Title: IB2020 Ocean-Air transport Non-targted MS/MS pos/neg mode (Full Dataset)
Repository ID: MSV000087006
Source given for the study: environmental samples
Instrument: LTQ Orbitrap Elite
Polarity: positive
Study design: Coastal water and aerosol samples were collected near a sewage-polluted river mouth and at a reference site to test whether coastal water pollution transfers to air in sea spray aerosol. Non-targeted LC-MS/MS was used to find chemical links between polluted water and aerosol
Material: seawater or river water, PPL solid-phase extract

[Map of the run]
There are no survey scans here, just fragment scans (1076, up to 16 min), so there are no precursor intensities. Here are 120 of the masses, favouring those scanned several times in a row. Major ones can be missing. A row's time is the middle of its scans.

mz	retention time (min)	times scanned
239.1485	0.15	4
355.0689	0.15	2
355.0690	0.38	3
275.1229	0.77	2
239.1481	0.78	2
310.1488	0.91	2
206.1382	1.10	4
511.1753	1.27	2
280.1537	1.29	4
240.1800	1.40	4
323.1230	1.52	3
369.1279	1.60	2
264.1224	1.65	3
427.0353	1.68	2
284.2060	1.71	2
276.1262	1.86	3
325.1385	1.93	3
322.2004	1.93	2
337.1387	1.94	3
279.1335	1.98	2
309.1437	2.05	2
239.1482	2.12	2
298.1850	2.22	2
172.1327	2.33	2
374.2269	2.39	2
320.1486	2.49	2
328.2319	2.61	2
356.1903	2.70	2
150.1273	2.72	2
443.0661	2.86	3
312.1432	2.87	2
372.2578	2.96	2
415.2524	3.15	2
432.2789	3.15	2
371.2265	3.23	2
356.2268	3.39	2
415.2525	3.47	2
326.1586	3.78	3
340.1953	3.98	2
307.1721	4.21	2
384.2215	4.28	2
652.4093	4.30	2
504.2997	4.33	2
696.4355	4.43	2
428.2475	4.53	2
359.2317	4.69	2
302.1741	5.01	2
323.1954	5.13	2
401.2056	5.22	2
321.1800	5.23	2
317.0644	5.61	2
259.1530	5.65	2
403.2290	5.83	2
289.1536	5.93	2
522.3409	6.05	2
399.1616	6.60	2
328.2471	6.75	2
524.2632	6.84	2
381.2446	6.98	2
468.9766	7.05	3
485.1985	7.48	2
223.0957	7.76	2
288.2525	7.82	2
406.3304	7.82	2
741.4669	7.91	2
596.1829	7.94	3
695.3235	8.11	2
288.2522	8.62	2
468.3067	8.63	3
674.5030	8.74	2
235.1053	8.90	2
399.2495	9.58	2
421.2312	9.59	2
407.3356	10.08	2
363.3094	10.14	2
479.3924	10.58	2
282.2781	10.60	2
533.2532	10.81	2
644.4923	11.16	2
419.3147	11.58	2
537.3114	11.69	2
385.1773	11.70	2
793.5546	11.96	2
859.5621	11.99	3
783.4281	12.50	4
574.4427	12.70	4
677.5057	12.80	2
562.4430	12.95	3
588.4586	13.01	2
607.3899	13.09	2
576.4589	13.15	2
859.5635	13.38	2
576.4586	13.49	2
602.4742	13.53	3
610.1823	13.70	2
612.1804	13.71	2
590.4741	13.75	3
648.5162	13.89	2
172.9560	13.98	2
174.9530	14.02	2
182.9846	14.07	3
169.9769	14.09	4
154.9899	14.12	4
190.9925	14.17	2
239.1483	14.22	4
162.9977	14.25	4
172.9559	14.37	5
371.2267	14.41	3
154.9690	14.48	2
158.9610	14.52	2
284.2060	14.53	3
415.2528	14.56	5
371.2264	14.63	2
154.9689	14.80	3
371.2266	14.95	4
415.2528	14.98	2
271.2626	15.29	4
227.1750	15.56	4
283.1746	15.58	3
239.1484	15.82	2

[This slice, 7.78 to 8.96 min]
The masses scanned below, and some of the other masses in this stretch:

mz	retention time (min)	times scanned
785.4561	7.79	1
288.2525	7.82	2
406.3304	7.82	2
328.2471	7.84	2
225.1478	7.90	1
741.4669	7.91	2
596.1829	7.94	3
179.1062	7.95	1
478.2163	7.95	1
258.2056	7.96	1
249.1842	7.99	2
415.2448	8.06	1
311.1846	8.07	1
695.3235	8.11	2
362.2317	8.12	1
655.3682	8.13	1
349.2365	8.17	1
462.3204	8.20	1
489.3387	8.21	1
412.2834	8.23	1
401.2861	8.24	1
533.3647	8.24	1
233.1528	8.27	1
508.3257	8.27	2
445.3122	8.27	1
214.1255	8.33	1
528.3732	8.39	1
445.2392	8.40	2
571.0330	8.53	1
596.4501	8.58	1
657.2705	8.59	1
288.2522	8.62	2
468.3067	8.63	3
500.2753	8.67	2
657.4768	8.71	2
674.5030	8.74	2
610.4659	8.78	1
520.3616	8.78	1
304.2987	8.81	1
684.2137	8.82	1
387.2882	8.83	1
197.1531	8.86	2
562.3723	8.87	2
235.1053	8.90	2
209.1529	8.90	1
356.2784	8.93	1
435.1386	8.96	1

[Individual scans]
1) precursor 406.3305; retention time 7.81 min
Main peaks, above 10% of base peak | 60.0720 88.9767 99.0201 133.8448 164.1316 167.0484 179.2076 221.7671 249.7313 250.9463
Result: Best ion formula, uncertain: C25H44NO3+.

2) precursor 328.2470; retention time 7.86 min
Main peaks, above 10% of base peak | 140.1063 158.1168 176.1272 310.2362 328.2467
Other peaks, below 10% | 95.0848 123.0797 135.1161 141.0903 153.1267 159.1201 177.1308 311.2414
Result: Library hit: CC(C)CC1NC(=O)CCCCCCCC(C)OC(=O)CC1O; C18H33NO4; [M+H]+.
Peak assignments:
m/z 123.0797 C8H11O+
m/z 135.1161 C10H15+
m/z 140.1063 C8H14NO+
m/z 158.1168 C8H16NO2+
m/z 176.1272 C8H18NO3+
m/z 310.2362 C18H32NO3+
m/z 328.2467 C18H34NO4+ precursor

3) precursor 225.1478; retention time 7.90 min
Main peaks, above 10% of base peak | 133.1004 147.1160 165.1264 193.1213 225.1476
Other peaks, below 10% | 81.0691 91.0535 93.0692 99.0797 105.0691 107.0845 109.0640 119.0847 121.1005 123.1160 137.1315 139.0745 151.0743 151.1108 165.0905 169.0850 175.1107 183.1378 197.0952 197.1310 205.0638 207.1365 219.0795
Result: Ion C13H21O3+, likely [M+H]+ of C13H20O3; structure open. Confidence 0.99.
Chance of each structure for C13H20O3 [M+H]+:
Methyl jasmonate, CCC=CCC1C(=O)CCC1CC(=O)OC 0.21
other 0.79
Peak assignments:
m/z 81.0691 C6H9+
m/z 91.0535 C7H7+
m/z 93.0692 C7H9+
m/z 99.0797 C6H11O+
m/z 105.0691 C8H9+
m/z 107.0845 C8H11+
m/z 109.0640 C7H9O+
m/z 119.0847 C9H11+
m/z 121.1005 C9H13+
m/z 123.1160 C9H15+
m/z 133.1004 C10H13+
m/z 137.1315 C10H17+
m/z 139.0745 C8H11O2+
m/z 147.1160 C11H15+
m/z 151.0743 C9H11O2+
m/z 151.1108 C10H15O+
m/z 165.0905 C10H13O2+
m/z 165.1264 C11H17O+
m/z 169.0850 C9H13O3+
m/z 175.1107 C12H15O+
m/z 193.1213 C12H17O2+
m/z 207.1365 C13H19O2+
m/z 225.1476 C13H21O3+ precursor

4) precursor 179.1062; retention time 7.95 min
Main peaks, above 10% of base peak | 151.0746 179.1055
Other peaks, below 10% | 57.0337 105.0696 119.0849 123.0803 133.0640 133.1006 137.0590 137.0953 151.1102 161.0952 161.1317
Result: The ion is C11H15O2+. Confidence 1.00.
Peak assignments:
m/z 57.0337 C3H5O+
m/z 105.0696 C8H9+
m/z 119.0849 C9H11+
m/z 123.0803 C8H11O+
m/z 133.0640 C9H9O+
m/z 133.1006 C10H13+
m/z 137.0590 C8H9O2+
m/z 137.0953 C9H13O+
m/z 151.0746 C9H11O2+
m/z 151.1102 C10H15O+
m/z 161.0952 C11H13O+
m/z 179.1055 C11H15O2+ precursor

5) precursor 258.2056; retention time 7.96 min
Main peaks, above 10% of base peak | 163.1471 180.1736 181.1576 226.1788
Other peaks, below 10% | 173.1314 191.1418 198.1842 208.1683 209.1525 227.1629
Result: Ion C14H28NO3+, likely [M+H]+ of C14H27NO3; structure open. Confidence 0.98.
Chance of each structure for C14H27NO3 [M+H]+:
COC(=O)CCCCCCCCCCCC(N)=O (in silico) 0.09
14-amino-14-oxotetradecanoic acid, NC(=O)CCCCCCCCCCCCC(=O)O (in silico) 0.03
other 0.88
Peak assignments:
m/z 163.1471 C12H19+
m/z 173.1314 C13H17+
m/z 180.1736 C12H22N+
m/z 181.1576 C12H21O+
m/z 198.1842 C12H24NO+
m/z 208.1683 C13H22NO+
m/z 226.1788 C13H24NO2+

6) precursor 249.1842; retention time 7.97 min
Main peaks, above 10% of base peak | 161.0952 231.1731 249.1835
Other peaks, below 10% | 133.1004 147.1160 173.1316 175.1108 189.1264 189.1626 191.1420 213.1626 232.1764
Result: Ion C16H25O2+, likely [M+H]+ of C16H24O2; structure open. Confidence 0.98.
Chance of each structure for C16H24O2 [M+H]+:
CC1=C2CC3CC(CO)C(C)C2(CC1=O)C3(C)C 0.13
CCCC1CCC2=C(CCC3(C)C2=CCC3O)O1 0.08
CC1(C)CCCC2(C)C1=CC(=O)C1(C)OCCC21 0.04
other 0.75
Peak assignments:
m/z 161.0952 C11H13O+
m/z 189.1264 C13H17O+
m/z 189.1626 C14H21+
m/z 191.1420 C13H19O+
m/z 231.1731 C16H23O+
m/z 249.1835 C16H25O2+ precursor

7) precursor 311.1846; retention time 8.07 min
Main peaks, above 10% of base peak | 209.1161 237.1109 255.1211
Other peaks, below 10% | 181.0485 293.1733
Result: Best ion formula, uncertain: C17H27O5+. Confidence 0.83.
Peak assignments:
m/z 209.1161 C12H17O3+
m/z 237.1109 C13H17O4+
m/z 255.1211 C13H19O5+

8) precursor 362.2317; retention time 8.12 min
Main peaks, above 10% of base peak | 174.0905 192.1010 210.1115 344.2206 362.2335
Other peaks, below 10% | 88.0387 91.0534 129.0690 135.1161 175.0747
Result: Ion C21H32NO4+, likely [M+H]+ of C21H31NO4; structure open. Confidence 0.72.
Peak assignments:
m/z 135.1161 C10H15+
m/z 174.0905 C11H12NO+
m/z 175.0747 C11H11O2+
m/z 192.1010 C11H14NO2+
m/z 210.1115 C11H16NO3+
m/z 344.2206 C21H30NO3+
m/z 362.2335 C21H32NO4+ precursor

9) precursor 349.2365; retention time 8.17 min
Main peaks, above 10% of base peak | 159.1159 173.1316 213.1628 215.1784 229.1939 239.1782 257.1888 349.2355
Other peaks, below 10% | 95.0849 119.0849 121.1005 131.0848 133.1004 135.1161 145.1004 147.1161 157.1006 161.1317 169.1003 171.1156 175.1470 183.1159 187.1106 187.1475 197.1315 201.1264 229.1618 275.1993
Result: The ion is C21H33O4+. Confidence 1.00.
Peak assignments:
m/z 95.0849 C7H11+
m/z 119.0849 C9H11+
m/z 121.1005 C9H13+
m/z 131.0848 C10H11+
m/z 133.1004 C10H13+
m/z 135.1161 C10H15+
m/z 145.1004 C11H13+
m/z 147.1161 C11H15+
m/z 157.1006 C12H13+
m/z 159.1159 C12H15+
m/z 161.1317 C12H17+
m/z 169.1003 C13H13+
m/z 171.1156 C13H15+
m/z 173.1316 C13H17+
m/z 175.1470 C13H19+
m/z 183.1159 C14H15+
m/z 187.1106 C13H15O+
m/z 187.1475 C14H19+
m/z 201.1264 C14H17O+
m/z 213.1628 C16H21+
m/z 215.1784 C16H23+
m/z 229.1939 C17H25+
m/z 239.1782 C18H23+
m/z 257.1888 C18H25O+
m/z 275.1993 C18H27O2+
m/z 349.2355 C21H33O4+ precursor

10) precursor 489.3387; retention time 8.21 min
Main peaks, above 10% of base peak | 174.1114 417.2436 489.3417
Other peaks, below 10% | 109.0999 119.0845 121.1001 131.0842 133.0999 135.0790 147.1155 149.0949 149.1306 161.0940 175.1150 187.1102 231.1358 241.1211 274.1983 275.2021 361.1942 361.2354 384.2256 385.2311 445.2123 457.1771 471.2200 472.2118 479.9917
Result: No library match. Formula: undetermined. Small ions: 174.1114 C8H16NO3+, 149.0949 C10H13O+, 147.1155 C11H15+, 133.0999 C10H13+, 131.0842 C10H11+, 121.1001 C9H13+, 119.0845 C9H11+.

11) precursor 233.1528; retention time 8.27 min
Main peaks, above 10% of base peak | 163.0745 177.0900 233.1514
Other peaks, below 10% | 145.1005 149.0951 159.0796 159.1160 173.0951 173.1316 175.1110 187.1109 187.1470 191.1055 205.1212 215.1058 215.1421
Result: The ion is C15H21O2+. Confidence 1.00.
Peak assignments:
m/z 159.0796 C11H11O+
m/z 159.1160 C12H15+
m/z 163.0745 C10H11O2+
m/z 173.0951 C12H13O+
m/z 173.1316 C13H17+
m/z 177.0900 C11H13O2+
m/z 187.1470 C14H19+
m/z 191.1055 C12H15O2+
m/z 215.1421 C15H19O+
m/z 233.1514 C15H21O2+ precursor

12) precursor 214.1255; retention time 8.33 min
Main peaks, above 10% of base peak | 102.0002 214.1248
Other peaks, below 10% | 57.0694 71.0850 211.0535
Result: Best structure, with high confidence: Octhilinone, CCCCCCCCn1sccc1=O (C11H19NOS, [M+H]+). Confidence 0.97.
Chance of each structure for C11H19NOS [M+H]+:
Octhilinone, CCCCCCCCn1sccc1=O 0.97
other 0.03
Peak assignments:
m/z 57.0694 C4H9+ from *CCCC
m/z 71.0850 C5H11+ from *CCCCC
m/z 102.0002 C3H4NOS+
m/z 214.1248 C11H20NOS+ precursor

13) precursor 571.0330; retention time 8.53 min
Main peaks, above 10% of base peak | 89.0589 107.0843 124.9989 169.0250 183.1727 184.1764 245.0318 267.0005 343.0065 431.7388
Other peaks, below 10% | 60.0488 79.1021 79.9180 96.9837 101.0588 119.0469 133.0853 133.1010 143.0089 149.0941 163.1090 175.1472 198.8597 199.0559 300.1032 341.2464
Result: Ion C16H33Cl4O9P2+, likely [M+H]+ of C16H32Cl4O9P2; structure open. Confidence 0.75.
Chance of each structure for C16H32Cl4O9P2 [M+H]+:
CC(CCl)OP(=O)(OCCOCCOP(=O)(OC(C)CCl)OC(C)CCl)OC(C)CCl 0.38
CC(Cl)COP(=O)(OCCOCCOP(=O)(OCC(C)Cl)OCC(C)Cl)OCC(C)Cl 0.17
other 0.45
Peak assignments:
m/z 89.0589 C4H9O2+
m/z 101.0588 C5H9O2+
m/z 107.0843 C8H11+
m/z 133.0853 C6H13O3+
m/z 133.1010 C10H13+
m/z 149.0941 C10H13O+
m/z 175.1472 C13H19+
m/z 183.1727 C12H23O+

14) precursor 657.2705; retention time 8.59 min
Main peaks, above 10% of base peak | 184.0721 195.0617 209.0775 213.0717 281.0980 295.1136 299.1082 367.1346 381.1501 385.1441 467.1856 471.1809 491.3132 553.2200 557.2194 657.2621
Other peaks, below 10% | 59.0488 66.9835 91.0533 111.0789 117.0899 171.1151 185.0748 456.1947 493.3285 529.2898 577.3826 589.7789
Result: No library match. Formula: undetermined. Small ions: 117.0899 C6H13O2+, 59.0488 C3H7O+.

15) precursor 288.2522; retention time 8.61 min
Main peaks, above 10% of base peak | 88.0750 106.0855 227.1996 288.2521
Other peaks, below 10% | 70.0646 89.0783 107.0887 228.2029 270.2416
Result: Neutral formula C16H33NO3 ([M+H]+); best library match Lauryl diethanolamide, SMILES C(CCC)CCCCCCCC(=O)N(CCO)CCO. Chain isomers are possible.
Peak assignments:
m/z 70.0646 C4H8N+
m/z 88.0750 C4H10NO+
m/z 106.0855 C4H12NO2+
m/z 227.1996 C14H27O2+
m/z 270.2416 C16H32NO2+
m/z 288.2521 C16H34NO3+ precursor

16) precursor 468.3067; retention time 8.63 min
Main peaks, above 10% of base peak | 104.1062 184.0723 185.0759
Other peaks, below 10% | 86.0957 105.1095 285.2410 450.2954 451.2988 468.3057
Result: Fragments are those of a lysophosphatidylcholine. Mass fits LPC 14:0, C22H46NO7P, as [M+H]+.
Peak assignments:
m/z 104.1062 C5H14NO+
m/z 184.0723 C5H15NO4P+
m/z 468.3057 C22H47NO7P+ precursor

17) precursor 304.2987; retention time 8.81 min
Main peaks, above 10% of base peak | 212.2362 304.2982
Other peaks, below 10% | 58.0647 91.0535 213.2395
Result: [M]+ of C21H38N: Benzododecinium, CCCCCCCCCCCC[N+](C)(C)Cc1ccccc1, or an isomer much like it. Confidence 0.97.
Peak assignments:
m/z 58.0647 C3H8N+
m/z 91.0535 C7H7+
m/z 212.2362 C14H30N+
m/z 304.2982 C21H38N+ precursor

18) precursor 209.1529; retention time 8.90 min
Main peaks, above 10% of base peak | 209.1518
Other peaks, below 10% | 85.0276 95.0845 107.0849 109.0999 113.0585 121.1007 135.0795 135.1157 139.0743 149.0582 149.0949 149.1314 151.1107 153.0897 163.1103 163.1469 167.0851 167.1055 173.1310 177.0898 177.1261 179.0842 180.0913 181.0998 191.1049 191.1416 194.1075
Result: Ion C13H21O2+, likely [M+H]+ of C13H20O2; structure open. Confidence 0.91.
Peak assignments:
m/z 85.0276 C4H5O2+
m/z 95.0845 C7H11+
m/z 107.0849 C8H11+
m/z 109.0999 C8H13+
m/z 113.0585 C6H9O2+
m/z 121.1007 C9H13+
m/z 135.0795 C9H11O+
m/z 135.1157 C10H15+
m/z 139.0743 C8H11O2+
m/z 149.0949 C10H13O+
m/z 149.1314 C11H17+
m/z 151.1107 C10H15O+
m/z 153.0897 C9H13O2+
m/z 163.1103 C11H15O+
m/z 163.1469 C12H19+
m/z 167.1055 C10H15O2+
m/z 173.1310 C13H17+
m/z 177.1261 C12H17O+
m/z 191.1416 C13H19O+
m/z 209.1518 C13H21O2+ precursor

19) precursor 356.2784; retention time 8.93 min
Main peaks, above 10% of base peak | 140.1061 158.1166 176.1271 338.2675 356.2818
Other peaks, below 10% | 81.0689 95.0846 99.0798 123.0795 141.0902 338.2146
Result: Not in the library, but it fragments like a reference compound (CC(C)CC1NC(=O)CCCCCCCC(C)OC(=O)CC1O) offset by +28.0313 = +C2H4. Ion C20H38NO4+, neutral C20H37NO4. The link is tentative.
Peak assignments:
m/z 123.0795 C8H11O+
m/z 140.1061 C8H14NO+
m/z 158.1166 C8H16NO2+
m/z 176.1271 C8H18NO3+
m/z 338.2675 C20H36NO3+

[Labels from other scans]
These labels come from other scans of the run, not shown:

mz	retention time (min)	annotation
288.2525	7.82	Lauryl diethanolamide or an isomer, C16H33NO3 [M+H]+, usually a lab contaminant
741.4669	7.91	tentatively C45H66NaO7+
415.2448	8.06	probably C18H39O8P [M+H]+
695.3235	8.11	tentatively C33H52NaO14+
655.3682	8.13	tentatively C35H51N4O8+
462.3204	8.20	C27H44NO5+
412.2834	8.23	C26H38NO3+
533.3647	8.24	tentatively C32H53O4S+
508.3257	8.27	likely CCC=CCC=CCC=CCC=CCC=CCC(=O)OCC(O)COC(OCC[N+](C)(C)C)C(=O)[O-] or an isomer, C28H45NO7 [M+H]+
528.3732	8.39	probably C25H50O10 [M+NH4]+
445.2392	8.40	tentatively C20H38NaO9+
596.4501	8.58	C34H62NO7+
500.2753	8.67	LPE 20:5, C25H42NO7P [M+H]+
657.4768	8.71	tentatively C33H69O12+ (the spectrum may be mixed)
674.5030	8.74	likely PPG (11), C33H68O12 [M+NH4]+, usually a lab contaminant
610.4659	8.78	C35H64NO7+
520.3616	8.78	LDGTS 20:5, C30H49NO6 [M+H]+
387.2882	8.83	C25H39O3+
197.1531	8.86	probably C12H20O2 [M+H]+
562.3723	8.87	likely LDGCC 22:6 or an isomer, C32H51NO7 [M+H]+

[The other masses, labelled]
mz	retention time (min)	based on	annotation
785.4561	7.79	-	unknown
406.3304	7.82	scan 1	tentatively C25H44NO3+
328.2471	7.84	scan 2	putatively CC(C)CC1NC(=O)CCCCCCCC(C)OC(=O)CC1O, C18H33NO4 [M+H]+
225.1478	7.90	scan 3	probably C13H20O3 [M+H]+
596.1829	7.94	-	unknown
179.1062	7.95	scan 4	C11H15O2+
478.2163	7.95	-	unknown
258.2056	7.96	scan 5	probably C14H27NO3 [M+H]+
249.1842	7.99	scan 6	probably C16H24O2 [M+H]+
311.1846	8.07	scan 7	tentatively C17H27O5+
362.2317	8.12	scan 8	probably C21H31NO4 [M+H]+
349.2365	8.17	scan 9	C21H33O4+
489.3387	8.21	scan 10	unknown
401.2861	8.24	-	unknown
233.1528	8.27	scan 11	C15H21O2+
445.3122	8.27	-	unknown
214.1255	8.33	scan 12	Octhilinone, C11H19NOS [M+H]+, usually a lab contaminant
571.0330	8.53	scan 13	probably C16H32Cl4O9P2 [M+H]+
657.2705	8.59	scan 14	unknown
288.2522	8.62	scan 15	putatively Lauryl diethanolamide or an isomer, C16H33NO3 [M+H]+, usually a lab contaminant
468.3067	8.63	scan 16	LPC 14:0, C22H46NO7P [M+H]+
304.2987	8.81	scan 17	Benzododecinium or an isomer, C21H38N [M]+, usually a lab contaminant
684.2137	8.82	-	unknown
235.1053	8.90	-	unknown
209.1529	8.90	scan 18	probably C13H20O2 [M+H]+
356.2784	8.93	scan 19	C20H38NO4+
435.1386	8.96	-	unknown